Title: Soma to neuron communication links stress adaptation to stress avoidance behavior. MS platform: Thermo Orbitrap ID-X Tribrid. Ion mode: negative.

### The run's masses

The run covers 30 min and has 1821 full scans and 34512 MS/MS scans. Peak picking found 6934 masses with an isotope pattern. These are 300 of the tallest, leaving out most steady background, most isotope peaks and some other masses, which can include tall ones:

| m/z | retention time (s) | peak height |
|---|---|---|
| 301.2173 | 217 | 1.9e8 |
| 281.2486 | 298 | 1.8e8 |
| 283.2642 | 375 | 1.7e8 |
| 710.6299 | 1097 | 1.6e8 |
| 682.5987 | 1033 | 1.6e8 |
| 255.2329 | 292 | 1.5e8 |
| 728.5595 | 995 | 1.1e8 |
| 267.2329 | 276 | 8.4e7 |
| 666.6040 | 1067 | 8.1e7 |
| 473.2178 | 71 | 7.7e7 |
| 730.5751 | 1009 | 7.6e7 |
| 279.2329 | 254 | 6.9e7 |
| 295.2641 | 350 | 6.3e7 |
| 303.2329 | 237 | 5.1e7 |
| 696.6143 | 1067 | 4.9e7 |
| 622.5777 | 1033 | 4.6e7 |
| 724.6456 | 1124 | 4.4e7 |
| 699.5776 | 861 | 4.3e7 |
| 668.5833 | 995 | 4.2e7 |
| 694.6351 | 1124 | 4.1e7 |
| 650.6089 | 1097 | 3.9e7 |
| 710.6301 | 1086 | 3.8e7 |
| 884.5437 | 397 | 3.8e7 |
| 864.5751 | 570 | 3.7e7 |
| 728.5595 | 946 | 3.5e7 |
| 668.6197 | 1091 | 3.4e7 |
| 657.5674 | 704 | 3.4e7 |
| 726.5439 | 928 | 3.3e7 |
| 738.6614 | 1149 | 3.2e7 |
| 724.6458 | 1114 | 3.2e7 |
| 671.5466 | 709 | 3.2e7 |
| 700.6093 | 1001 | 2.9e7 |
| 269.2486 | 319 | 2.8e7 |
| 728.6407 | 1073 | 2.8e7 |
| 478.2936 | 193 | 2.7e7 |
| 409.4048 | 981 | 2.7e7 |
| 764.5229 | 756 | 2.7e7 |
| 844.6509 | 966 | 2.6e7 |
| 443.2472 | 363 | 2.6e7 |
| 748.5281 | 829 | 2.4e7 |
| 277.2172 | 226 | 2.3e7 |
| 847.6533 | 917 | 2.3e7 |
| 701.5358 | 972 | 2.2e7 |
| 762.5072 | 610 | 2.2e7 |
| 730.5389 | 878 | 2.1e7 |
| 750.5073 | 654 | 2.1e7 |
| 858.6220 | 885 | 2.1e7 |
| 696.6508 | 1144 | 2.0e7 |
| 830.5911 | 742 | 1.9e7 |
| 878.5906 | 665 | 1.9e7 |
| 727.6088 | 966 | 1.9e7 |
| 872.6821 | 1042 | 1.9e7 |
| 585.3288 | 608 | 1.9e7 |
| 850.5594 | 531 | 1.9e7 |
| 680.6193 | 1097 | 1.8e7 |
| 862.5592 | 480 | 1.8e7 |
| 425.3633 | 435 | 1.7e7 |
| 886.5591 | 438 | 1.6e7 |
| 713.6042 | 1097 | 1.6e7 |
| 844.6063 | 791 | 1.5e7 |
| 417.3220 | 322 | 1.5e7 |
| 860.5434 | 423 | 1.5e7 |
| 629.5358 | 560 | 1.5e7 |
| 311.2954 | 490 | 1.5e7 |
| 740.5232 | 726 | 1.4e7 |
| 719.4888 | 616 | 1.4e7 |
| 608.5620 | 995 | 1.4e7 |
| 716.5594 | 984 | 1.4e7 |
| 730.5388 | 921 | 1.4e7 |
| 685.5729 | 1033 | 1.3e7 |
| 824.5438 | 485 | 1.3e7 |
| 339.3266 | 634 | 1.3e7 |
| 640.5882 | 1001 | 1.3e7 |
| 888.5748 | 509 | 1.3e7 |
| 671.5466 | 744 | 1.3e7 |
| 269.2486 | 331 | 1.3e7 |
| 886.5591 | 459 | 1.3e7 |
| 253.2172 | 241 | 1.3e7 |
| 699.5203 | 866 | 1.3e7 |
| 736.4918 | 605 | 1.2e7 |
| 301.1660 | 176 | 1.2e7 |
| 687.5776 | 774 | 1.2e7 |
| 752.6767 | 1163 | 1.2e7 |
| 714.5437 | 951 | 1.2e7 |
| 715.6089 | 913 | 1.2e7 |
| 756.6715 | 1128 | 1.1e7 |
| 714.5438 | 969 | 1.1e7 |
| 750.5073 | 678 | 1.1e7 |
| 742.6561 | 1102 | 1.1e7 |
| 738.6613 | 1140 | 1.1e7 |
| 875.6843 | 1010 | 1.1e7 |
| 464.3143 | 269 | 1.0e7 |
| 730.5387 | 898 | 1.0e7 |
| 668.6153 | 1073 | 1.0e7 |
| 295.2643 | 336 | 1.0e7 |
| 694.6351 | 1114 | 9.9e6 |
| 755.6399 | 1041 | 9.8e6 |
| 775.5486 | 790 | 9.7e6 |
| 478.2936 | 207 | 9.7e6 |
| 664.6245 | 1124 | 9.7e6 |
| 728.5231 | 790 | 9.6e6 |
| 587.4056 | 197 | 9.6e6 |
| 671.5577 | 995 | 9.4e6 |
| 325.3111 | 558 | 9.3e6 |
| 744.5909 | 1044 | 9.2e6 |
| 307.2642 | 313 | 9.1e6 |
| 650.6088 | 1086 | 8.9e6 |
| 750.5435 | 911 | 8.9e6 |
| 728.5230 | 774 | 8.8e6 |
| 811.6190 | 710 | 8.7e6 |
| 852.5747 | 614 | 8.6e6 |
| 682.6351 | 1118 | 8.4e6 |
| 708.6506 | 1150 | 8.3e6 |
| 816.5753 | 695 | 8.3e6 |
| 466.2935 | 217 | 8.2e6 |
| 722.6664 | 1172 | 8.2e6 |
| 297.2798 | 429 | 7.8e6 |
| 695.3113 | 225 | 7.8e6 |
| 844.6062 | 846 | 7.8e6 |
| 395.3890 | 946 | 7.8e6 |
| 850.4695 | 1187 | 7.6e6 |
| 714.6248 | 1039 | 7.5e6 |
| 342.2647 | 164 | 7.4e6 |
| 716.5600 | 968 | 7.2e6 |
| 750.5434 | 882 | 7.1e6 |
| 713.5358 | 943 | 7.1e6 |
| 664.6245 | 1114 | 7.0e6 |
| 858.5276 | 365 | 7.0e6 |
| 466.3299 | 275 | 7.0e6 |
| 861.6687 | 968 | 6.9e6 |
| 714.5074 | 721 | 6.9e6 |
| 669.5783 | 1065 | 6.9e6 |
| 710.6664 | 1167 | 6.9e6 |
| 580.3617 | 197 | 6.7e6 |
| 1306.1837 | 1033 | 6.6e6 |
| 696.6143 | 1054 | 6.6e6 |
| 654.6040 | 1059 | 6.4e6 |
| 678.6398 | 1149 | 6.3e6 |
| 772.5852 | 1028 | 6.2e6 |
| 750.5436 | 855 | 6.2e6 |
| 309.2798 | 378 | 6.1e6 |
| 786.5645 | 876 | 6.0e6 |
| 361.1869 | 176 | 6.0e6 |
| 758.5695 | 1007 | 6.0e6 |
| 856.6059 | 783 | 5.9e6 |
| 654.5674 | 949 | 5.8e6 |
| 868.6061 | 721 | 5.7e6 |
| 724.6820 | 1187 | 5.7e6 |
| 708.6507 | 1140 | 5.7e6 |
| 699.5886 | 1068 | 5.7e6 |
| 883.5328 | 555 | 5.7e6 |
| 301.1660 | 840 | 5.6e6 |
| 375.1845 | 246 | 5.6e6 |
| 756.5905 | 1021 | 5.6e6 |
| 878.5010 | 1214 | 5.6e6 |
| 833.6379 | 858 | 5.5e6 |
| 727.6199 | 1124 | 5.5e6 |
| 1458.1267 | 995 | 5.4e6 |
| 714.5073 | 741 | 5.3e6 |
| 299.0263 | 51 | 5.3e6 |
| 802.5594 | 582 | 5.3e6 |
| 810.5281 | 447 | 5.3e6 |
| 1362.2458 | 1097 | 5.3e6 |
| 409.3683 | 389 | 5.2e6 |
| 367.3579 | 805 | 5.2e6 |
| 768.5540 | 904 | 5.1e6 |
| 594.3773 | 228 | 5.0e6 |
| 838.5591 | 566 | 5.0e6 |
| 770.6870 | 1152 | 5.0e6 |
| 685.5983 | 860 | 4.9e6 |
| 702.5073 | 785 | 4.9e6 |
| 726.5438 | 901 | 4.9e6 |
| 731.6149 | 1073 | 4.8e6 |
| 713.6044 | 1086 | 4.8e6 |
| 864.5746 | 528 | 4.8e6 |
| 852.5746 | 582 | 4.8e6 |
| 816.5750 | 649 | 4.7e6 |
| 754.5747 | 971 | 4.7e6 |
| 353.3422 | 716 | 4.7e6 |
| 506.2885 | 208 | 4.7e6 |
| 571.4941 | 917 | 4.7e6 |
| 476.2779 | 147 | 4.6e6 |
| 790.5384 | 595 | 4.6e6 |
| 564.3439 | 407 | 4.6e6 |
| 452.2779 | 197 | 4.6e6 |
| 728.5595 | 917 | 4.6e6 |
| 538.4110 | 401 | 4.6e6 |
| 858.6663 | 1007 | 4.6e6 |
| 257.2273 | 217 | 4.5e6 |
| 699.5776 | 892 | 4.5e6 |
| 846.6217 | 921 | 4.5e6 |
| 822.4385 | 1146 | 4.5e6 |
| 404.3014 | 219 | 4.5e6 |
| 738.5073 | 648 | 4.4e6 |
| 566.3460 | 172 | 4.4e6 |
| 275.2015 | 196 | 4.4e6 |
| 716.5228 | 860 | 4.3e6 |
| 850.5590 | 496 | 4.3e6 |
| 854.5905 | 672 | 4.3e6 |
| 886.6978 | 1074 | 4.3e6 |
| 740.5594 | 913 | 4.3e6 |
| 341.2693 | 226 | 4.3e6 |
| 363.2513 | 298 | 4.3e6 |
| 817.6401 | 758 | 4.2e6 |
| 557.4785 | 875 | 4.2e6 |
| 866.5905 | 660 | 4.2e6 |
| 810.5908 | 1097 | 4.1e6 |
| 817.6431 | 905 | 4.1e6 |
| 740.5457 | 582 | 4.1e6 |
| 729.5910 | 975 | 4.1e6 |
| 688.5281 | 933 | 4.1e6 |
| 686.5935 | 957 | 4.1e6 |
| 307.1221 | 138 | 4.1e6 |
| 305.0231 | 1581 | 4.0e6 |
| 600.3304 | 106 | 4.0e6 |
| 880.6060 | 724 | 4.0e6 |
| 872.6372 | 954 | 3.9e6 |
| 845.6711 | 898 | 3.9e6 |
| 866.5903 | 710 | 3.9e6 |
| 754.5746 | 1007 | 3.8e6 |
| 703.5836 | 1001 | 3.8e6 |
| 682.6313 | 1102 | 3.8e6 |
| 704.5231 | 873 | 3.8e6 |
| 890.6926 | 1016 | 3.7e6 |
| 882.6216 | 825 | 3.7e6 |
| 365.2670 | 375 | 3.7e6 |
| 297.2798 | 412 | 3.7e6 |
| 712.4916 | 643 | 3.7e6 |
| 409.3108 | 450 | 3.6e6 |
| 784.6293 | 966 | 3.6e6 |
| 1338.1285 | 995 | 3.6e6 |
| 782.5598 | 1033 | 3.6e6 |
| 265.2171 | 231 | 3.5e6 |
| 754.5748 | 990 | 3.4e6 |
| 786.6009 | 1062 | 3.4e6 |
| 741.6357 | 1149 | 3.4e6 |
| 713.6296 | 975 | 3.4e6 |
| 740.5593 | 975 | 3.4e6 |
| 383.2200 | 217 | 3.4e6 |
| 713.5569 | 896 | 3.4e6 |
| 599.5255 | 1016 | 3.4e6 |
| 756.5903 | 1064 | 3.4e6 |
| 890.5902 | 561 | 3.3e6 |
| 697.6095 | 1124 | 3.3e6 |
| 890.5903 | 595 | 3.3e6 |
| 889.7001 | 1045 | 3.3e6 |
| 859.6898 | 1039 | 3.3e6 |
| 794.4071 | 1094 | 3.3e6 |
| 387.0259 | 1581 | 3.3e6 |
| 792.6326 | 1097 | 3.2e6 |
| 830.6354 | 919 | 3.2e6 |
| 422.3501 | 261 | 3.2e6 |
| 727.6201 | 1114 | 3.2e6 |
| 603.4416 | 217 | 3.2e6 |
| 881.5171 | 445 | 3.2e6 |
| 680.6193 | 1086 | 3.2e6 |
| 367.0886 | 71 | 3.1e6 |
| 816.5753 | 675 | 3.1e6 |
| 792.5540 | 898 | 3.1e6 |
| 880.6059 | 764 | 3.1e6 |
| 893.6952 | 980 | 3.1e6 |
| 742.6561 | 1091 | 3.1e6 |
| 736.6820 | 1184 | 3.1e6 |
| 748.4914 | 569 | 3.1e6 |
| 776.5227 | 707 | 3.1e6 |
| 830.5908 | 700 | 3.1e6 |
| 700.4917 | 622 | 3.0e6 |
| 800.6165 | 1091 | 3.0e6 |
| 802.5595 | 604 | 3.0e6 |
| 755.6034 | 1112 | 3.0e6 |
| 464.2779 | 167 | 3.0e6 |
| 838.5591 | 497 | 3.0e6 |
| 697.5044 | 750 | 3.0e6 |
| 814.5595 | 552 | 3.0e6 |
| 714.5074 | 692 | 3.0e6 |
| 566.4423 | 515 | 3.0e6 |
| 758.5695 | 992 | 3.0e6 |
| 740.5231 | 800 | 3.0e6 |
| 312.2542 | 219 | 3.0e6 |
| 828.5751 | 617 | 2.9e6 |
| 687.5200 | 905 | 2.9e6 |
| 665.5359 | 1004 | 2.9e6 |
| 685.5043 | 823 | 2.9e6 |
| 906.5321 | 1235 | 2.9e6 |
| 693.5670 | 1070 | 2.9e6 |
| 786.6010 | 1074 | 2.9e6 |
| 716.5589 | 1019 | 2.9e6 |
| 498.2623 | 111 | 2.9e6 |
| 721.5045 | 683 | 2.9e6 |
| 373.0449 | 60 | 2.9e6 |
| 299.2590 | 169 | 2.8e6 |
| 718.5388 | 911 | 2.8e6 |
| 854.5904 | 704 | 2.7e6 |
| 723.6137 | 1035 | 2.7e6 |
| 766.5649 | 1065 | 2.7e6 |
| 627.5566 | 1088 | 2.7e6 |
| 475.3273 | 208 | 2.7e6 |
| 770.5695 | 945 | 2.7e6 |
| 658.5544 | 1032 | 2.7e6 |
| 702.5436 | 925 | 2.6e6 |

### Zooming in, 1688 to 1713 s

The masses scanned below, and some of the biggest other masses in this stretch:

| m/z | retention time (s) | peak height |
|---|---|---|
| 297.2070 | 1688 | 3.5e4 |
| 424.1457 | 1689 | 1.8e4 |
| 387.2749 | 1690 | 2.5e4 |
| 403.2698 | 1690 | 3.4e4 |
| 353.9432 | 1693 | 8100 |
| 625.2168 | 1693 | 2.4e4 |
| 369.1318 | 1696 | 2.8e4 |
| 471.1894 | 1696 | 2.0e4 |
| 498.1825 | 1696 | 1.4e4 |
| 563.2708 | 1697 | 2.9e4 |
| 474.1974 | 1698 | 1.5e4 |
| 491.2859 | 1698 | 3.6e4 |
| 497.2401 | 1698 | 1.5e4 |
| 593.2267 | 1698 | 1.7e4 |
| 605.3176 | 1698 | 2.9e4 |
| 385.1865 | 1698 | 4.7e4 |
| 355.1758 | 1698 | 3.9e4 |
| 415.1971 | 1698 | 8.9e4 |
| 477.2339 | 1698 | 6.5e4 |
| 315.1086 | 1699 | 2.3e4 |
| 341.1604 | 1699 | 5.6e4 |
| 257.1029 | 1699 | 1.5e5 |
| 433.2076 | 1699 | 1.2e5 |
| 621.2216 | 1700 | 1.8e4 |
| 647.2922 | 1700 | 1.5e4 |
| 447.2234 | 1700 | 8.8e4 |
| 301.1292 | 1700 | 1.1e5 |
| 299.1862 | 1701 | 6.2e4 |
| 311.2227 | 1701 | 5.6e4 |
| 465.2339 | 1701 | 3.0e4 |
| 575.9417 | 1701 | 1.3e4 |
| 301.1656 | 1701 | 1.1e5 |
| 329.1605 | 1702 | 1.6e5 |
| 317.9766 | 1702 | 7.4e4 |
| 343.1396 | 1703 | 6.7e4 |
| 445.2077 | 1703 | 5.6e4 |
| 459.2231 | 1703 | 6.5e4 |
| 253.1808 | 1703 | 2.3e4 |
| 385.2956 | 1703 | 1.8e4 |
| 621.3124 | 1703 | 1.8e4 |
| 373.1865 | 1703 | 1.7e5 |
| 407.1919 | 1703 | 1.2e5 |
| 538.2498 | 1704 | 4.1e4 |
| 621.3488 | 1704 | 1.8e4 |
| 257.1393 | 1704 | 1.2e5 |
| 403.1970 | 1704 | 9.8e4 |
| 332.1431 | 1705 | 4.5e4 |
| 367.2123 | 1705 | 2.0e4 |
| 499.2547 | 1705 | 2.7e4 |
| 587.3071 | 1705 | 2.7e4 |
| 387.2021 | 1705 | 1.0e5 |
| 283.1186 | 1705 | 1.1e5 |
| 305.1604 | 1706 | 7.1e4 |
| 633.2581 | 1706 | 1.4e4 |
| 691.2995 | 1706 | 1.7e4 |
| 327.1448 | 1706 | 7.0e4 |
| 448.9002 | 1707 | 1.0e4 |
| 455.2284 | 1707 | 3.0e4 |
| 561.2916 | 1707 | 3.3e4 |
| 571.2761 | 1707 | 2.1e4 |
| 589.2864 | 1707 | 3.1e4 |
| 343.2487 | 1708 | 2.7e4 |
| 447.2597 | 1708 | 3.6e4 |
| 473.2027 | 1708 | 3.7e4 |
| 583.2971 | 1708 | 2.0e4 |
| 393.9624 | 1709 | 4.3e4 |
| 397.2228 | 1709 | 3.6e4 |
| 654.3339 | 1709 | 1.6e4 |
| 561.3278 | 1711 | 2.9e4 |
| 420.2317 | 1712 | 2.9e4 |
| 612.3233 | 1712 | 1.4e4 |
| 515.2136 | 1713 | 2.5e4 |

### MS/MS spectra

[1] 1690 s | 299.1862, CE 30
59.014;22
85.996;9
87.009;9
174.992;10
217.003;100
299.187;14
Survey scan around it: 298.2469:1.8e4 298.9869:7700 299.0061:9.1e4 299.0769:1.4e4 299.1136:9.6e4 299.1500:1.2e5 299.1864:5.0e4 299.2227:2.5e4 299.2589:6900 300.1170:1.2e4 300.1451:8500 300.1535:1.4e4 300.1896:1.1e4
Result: Best ion formula, uncertain: C16H27O5-. This ion alone may not settle the call. Much of the strong signal is not assigned to this ion. The spectrum may be mixed.

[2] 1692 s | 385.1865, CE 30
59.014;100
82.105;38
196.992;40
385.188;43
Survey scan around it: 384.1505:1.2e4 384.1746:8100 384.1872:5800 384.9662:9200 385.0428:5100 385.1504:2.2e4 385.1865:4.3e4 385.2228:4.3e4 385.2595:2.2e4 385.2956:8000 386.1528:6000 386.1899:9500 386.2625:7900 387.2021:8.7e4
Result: Best ion formula, uncertain: C19H29O8-. A better scan would help confirm this. (p = 0.86) The spectrum may be mixed.
Peak formulas, by exact mass:
  385.188: C19H29O8- (precursor)
  59.014: C2H3O2-

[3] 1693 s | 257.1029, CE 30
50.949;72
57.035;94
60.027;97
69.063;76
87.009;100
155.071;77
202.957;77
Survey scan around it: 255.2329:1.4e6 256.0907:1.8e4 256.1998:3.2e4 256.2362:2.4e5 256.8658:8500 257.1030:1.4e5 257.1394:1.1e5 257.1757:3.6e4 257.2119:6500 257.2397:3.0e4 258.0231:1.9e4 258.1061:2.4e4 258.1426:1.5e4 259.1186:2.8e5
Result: Best ion formula, uncertain: C12H17O6-. The spectrum may be mixed.

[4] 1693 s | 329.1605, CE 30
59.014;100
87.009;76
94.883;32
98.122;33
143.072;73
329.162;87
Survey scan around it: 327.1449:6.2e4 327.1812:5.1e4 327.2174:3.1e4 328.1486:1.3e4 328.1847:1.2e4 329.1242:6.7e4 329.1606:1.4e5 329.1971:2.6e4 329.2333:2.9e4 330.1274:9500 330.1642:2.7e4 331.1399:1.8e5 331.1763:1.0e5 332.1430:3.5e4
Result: Best ion formula, uncertain: C16H25O7-. (p = 0.66).
Peak formulas, by exact mass:
  329.162: C16H25O7- (precursor)
  143.072: C7H11O3-
  87.009: C3H3O3-
  59.014: C2H3O2-

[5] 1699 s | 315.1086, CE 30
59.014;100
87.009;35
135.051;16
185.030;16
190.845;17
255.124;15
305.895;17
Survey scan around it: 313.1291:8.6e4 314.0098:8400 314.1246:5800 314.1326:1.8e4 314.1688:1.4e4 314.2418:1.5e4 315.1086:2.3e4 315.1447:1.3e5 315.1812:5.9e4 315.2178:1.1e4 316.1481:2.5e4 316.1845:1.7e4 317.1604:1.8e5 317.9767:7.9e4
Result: Candidate ion formulas, none certain: C14H19O8-, score 0.70. Under C14H19O8-: assigned product ions: 185.030 C4H9O8-, 87.009 C3H3O3-, 59.014 C2H3O2-. The spectrum may be mixed.

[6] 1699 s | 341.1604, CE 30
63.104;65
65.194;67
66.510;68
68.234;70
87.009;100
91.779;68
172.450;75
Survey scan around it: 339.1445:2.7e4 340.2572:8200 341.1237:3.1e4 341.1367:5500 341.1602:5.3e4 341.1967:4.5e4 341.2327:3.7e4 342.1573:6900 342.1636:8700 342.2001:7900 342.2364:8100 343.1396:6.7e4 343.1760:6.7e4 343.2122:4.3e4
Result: Best ion formula, uncertain: C17H25O7-. A better scan would help confirm this. Much of the strong signal is not assigned to this ion. The spectrum may be mixed.

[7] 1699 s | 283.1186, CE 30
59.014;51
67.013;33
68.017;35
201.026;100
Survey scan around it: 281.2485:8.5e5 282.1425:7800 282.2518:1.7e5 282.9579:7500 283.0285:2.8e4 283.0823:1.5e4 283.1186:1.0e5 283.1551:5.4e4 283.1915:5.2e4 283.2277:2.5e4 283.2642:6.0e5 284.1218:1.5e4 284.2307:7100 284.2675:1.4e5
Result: Best ion formula, uncertain: C14H19O6-. A better scan would help confirm this. The spectrum may be mixed.

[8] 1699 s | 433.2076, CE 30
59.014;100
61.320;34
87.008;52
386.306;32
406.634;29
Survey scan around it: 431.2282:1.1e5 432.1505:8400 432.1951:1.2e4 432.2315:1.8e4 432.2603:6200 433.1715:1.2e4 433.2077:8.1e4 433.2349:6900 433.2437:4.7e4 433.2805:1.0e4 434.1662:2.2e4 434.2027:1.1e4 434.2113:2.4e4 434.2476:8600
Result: Composition C20H33O10-; not identified further. (p = 0.91).
Peak formulas, by exact mass:
  87.008: C3H3O3-
  59.014: C2H3O2-

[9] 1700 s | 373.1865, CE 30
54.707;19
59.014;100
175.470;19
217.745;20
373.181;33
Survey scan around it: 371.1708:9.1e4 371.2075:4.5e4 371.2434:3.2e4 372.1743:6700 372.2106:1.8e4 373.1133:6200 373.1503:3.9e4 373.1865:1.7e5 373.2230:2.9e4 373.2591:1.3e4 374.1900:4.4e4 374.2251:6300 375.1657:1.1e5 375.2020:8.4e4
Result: Composition C18H29O8-; not identified further. A better scan would help confirm this. (p = 0.95).
Peak formulas, by exact mass:
  59.014: C2H3O2-

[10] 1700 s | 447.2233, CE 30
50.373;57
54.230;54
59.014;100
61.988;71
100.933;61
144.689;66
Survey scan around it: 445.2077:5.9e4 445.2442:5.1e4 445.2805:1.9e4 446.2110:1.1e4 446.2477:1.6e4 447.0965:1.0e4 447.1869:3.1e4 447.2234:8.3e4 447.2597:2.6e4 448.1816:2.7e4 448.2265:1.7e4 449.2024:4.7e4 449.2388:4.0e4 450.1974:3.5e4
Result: Composition C21H35O10-; not identified further. A better scan would help confirm this. Much of the strong signal is not assigned to this ion.

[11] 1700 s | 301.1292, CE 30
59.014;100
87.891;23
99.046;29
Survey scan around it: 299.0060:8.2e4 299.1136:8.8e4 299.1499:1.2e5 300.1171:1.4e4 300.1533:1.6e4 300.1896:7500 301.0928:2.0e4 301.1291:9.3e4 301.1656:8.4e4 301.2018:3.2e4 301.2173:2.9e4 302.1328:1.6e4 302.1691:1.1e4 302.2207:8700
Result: Best ion formula, uncertain: C14H21O7-. (p = 0.89) The spectrum may be mixed.
Peak formulas, by exact mass:
  99.046: C5H7O2-
  59.014: C2H3O2-

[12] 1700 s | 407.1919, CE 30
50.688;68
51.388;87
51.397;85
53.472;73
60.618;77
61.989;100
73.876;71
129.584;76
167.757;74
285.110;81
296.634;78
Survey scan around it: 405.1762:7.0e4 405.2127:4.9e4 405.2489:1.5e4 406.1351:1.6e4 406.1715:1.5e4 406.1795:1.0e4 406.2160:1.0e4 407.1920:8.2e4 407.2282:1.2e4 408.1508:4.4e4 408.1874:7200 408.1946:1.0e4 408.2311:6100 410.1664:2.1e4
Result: Best ion formula, uncertain: C18H31O10-. A better scan would help confirm this. Much of the strong signal is not assigned to this ion.

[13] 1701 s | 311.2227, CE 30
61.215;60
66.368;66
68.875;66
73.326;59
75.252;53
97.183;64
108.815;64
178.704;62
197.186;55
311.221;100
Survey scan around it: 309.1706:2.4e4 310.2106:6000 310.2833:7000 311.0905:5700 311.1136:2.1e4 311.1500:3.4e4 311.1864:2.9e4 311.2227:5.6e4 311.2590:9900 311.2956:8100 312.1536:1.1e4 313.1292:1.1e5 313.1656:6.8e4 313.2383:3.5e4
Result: Best ion formula, uncertain: C18H31O4-. A better scan would help confirm this. Much of the strong signal is not assigned to this ion. The spectrum may be mixed.

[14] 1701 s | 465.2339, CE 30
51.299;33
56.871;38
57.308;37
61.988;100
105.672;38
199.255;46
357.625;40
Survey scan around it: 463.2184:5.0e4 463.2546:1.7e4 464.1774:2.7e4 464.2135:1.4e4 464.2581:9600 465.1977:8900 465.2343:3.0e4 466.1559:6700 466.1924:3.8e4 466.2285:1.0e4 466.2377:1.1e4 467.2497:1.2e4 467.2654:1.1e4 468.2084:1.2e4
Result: Best ion formula, uncertain: C21H37O11-. This ion alone may not settle the call. Much of the strong signal is not assigned to this ion.

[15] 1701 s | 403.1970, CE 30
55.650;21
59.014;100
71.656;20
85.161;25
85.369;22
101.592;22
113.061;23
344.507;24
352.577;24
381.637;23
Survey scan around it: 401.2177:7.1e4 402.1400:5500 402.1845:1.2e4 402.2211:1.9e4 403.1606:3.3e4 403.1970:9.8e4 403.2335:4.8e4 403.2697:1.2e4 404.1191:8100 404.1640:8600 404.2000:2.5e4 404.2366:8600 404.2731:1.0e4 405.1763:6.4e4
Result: Best ion formula, uncertain: C19H31O9-. Much of the strong signal is not assigned to this ion.

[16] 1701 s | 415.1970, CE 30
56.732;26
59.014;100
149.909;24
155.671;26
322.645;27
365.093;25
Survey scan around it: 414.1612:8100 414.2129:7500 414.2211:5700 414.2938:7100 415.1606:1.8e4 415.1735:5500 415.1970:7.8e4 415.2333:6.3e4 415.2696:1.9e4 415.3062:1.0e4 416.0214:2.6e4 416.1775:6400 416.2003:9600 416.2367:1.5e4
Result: Composition C20H31O9-; not identified further. A better scan would help confirm this. Much of the strong signal is not assigned to this ion. The spectrum may be mixed.

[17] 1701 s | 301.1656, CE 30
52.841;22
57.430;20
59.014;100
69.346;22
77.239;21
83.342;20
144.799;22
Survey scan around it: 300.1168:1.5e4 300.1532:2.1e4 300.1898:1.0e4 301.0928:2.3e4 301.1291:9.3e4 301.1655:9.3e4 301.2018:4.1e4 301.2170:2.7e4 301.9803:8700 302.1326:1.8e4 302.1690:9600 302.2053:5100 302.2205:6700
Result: Composition C15H25O6-; not identified further. A better scan would help confirm this. The spectrum may be mixed.

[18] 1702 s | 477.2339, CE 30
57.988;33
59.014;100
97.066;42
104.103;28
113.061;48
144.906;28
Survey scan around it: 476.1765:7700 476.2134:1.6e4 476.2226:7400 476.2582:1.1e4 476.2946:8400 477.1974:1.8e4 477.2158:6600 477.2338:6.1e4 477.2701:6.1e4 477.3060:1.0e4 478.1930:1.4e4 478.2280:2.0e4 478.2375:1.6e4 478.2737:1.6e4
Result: Best ion formula, uncertain: C22H37O11-. (p = 0.62) The spectrum may be mixed.
Peak formulas, by exact mass:
  113.061: C6H9O2-
  97.066: C6H9O-
  59.014: C2H3O2-

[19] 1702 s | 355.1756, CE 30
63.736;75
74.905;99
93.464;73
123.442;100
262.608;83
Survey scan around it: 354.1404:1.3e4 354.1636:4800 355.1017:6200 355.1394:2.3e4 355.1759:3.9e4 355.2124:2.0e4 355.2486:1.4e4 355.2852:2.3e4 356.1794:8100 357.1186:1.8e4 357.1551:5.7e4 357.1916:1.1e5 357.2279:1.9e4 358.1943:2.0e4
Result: Best ion formula, uncertain: C18H27O7-. A better scan would help confirm this. Much of the strong signal is not assigned to this ion. The spectrum may be mixed.

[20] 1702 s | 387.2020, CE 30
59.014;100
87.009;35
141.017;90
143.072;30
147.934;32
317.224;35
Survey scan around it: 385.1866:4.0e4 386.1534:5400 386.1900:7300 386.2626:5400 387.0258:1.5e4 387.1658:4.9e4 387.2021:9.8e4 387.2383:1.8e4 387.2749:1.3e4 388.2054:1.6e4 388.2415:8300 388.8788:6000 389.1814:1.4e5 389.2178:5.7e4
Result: Best ion formula, uncertain: C19H31O8-. (p = 0.57).
Peak formulas, by exact mass:
  143.072: C7H11O3-
  87.009: C3H3O3-
  59.014: C2H3O2-

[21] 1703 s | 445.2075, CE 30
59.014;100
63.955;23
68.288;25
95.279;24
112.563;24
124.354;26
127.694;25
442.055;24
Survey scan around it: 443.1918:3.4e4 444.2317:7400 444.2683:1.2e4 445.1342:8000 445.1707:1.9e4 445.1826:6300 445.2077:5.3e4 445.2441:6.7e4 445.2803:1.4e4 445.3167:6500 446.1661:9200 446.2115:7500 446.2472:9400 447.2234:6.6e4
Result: Best ion formula, uncertain: C21H33O10-. This ion alone may not settle the call. Much of the strong signal is not assigned to this ion. The spectrum may be mixed.

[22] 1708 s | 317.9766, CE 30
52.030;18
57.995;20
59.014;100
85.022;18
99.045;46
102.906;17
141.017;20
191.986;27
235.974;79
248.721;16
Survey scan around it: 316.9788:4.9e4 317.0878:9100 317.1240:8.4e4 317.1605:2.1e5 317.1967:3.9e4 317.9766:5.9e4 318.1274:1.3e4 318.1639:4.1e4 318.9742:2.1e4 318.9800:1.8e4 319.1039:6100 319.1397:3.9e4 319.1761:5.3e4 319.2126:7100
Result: Likely salt cluster ion: C6H11NO8PNaK-. (p = 0.87) The spectrum may be mixed.

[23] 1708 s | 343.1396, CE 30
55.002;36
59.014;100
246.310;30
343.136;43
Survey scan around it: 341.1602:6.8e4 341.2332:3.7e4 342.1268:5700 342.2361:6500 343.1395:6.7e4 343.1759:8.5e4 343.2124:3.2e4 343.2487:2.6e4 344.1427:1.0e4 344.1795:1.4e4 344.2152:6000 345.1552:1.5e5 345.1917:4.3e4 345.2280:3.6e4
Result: Best ion formula, uncertain: C16H23O8-. (p = 0.69) The spectrum may be mixed.
Peak formulas, by exact mass:
  59.014: C2H3O2-

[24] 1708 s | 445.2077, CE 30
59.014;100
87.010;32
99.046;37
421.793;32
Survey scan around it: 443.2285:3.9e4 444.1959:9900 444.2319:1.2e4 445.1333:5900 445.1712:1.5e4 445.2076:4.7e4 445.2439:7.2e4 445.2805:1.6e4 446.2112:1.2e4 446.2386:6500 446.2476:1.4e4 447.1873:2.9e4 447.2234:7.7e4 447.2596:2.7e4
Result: Best ion formula, uncertain: C21H33O10-. This ion alone may not settle the call. (p = 0.83) The spectrum may be mixed.
Peak formulas, by exact mass:
  99.046: C5H7O2-
  87.010: C3H3O3-
  59.014: C2H3O2-

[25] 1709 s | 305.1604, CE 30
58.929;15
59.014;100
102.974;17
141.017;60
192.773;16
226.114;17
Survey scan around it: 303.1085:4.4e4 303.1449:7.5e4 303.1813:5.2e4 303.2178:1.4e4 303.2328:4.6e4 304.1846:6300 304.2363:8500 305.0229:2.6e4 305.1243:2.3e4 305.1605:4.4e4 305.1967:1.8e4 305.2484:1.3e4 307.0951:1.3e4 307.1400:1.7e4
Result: Best ion formula, uncertain: C14H25O7-. A better scan would help confirm this. Much of the strong signal is not assigned to this ion. The spectrum may be mixed.

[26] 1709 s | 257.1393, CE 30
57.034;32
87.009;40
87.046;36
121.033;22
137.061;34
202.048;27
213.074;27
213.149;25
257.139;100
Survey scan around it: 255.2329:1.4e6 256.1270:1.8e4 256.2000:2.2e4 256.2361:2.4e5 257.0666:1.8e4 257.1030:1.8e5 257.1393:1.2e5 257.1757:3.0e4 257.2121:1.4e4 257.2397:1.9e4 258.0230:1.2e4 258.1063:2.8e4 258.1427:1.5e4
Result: Best ion formula, uncertain: C13H21O5-. (p = 0.79) The spectrum may be mixed.
Chance of each structure for C13H22O5 [M-H]-:
  5-(6,7-dihydroxy-6-methyloctyl)-5-hydroxyfuran-2-one, CC(O)C(C)(O)CCCCCC1(O)C=CC(=O)O1: 0.08
  2-(6,7-dihydroxy-6-methyloctyl)-3-hydroxy-2H-furan-5-one, CC(O)C(C)(O)CCCCCC1OC(=O)C=C1O: 0.03
  not listed: 0.89
Peak formulas, by exact mass:
  257.139: C13H21O5- (precursor)
  213.149: C12H21O3- loss of CO2
  137.061: C8H9O2-
  87.046: C4H7O2-
  87.009: C3H3O3-
  57.034: C3H5O-

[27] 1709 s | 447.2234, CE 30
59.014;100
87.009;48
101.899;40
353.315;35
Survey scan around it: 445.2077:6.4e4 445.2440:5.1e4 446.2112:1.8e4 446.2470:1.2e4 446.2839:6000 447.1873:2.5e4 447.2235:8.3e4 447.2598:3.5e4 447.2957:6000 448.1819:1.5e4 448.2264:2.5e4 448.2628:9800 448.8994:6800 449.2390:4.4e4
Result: Best ion formula, uncertain: C21H35O10-. (p = 0.73).
Peak formulas, by exact mass:
  87.009: C3H3O3-
  59.014: C2H3O2-

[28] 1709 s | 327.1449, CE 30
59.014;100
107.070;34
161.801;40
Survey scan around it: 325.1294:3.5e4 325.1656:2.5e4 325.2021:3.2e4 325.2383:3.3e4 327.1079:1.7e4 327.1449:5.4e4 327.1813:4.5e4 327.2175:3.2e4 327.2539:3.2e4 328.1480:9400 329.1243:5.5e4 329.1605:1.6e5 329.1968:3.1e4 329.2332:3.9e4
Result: Best ion formula, uncertain: C16H23O7-. A better scan would help confirm this. (p = 0.88) The spectrum may be mixed.
Peak formulas, by exact mass:
  59.014: C2H3O2-

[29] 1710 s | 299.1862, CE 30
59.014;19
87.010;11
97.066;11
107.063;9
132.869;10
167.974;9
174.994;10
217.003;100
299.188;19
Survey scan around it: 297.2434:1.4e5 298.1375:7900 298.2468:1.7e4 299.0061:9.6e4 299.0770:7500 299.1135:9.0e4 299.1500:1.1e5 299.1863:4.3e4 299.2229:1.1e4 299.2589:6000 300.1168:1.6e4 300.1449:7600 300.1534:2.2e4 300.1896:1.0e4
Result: Best ion formula, uncertain: C16H27O5-. This ion alone may not settle the call. Much of the strong signal is not assigned to this ion. The spectrum may be mixed.

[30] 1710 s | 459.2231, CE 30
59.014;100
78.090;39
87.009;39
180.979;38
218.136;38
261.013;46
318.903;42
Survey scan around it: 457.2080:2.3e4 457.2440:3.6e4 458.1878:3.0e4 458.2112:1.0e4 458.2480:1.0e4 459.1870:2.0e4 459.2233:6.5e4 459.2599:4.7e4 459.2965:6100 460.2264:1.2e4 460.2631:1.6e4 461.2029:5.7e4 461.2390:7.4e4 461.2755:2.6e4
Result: Best ion formula, uncertain: C22H35O10-. A better scan would help confirm this. Much of the strong signal is not assigned to this ion. The spectrum may be mixed.

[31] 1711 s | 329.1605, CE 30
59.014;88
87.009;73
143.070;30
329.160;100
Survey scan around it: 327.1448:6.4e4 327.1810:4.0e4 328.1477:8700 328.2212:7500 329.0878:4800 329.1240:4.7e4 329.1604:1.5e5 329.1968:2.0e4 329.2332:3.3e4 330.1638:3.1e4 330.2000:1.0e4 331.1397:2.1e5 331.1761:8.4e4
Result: Composition C16H25O7-; not identified further. A better scan would help confirm this. (p = 0.96).
Peak formulas, by exact mass:
  329.160: C16H25O7- (precursor)
  87.009: C3H3O3-
  59.014: C2H3O2-

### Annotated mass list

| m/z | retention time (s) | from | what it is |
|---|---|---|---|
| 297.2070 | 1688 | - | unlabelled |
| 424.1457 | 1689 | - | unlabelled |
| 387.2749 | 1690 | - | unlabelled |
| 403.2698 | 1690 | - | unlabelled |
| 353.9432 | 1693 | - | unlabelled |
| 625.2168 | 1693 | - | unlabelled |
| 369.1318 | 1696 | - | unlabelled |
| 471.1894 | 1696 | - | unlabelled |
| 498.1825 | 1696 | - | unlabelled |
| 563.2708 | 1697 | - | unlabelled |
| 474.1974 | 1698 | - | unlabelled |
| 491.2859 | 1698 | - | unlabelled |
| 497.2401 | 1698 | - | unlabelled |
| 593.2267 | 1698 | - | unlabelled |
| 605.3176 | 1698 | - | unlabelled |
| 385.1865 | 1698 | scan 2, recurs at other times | tentatively C19H29O8- (the spectrum may be mixed) (perhaps background, or a peak's tail) |
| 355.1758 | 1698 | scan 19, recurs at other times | tentatively C18H27O7- (the spectrum may be mixed) (perhaps background, or a peak's tail) |
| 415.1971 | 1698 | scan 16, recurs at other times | probably C20H31O9- (the spectrum may be mixed) (perhaps background, or a peak's tail) |
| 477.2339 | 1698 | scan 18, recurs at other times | tentatively C22H37O11- (the spectrum may be mixed) (perhaps background, or a peak's tail) |
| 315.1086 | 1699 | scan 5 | unlabelled |
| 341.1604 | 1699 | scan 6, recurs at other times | tentatively C17H25O7- (the spectrum may be mixed) (perhaps background, or a peak's tail) |
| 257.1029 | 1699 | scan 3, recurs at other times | tentatively C12H17O6- (the spectrum may be mixed) (perhaps background, or a peak's tail) |
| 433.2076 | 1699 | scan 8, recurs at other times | C20H33O10- (perhaps background, or a peak's tail) |
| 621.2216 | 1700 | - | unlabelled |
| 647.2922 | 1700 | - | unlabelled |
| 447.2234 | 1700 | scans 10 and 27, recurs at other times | probably C21H35O10- (the spectrum may be mixed) (perhaps background, or a peak's tail) |
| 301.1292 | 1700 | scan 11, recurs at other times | tentatively C14H21O7- (the spectrum may be mixed) (perhaps background, or a peak's tail) |
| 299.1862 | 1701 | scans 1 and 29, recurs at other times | tentatively C16H27O5- (the spectrum may be mixed) (perhaps background, or a peak's tail) |
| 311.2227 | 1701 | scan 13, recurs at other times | tentatively C18H31O4- (the spectrum may be mixed) (perhaps background, or a peak's tail) |
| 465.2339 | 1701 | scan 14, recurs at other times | tentatively C21H37O11- (the spectrum may be mixed) (perhaps background, or a peak's tail) |
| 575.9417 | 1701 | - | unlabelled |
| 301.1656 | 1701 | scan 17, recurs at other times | probably C15H25O6- (the spectrum may be mixed) (perhaps background, or a peak's tail) |
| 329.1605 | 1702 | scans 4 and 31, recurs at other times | tentatively C16H25O7- (perhaps background, or a peak's tail) |
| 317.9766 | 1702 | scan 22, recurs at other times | probably a salt cluster ion (perhaps background, or a peak's tail) |
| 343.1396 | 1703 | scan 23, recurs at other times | tentatively C16H23O8- (the spectrum may be mixed) (perhaps background, or a peak's tail) |
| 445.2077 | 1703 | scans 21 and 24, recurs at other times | tentatively C21H33O10- (the spectrum may be mixed) (perhaps background, or a peak's tail) |
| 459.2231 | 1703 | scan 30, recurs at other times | tentatively C22H35O10- (the spectrum may be mixed) (perhaps background, or a peak's tail) |
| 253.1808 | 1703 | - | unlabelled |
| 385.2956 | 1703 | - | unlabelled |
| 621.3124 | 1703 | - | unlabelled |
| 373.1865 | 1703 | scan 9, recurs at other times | probably C18H29O8- (perhaps background, or a peak's tail) |
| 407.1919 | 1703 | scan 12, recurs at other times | tentatively C18H31O10- (the spectrum may be mixed) (perhaps background, or a peak's tail) |
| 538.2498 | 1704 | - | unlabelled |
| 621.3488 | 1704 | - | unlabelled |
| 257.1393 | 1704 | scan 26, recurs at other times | tentatively C13H21O5- (the spectrum may be mixed) (perhaps background, or a peak's tail) |
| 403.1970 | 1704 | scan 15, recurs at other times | tentatively C19H31O9- (the spectrum may be mixed) (perhaps background, or a peak's tail) |
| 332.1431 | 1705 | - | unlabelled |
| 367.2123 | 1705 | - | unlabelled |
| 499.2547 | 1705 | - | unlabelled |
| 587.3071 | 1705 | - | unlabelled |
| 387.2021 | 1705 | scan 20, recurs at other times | tentatively C19H31O8- (perhaps background, or a peak's tail) |
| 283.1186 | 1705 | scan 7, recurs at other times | tentatively C14H19O6- (the spectrum may be mixed) (perhaps background, or a peak's tail) |
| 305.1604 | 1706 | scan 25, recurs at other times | tentatively C14H25O7- (the spectrum may be mixed) (perhaps background, or a peak's tail) |
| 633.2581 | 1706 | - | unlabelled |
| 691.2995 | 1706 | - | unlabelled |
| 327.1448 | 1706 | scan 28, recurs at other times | tentatively C16H23O7- (the spectrum may be mixed) (perhaps background, or a peak's tail) |
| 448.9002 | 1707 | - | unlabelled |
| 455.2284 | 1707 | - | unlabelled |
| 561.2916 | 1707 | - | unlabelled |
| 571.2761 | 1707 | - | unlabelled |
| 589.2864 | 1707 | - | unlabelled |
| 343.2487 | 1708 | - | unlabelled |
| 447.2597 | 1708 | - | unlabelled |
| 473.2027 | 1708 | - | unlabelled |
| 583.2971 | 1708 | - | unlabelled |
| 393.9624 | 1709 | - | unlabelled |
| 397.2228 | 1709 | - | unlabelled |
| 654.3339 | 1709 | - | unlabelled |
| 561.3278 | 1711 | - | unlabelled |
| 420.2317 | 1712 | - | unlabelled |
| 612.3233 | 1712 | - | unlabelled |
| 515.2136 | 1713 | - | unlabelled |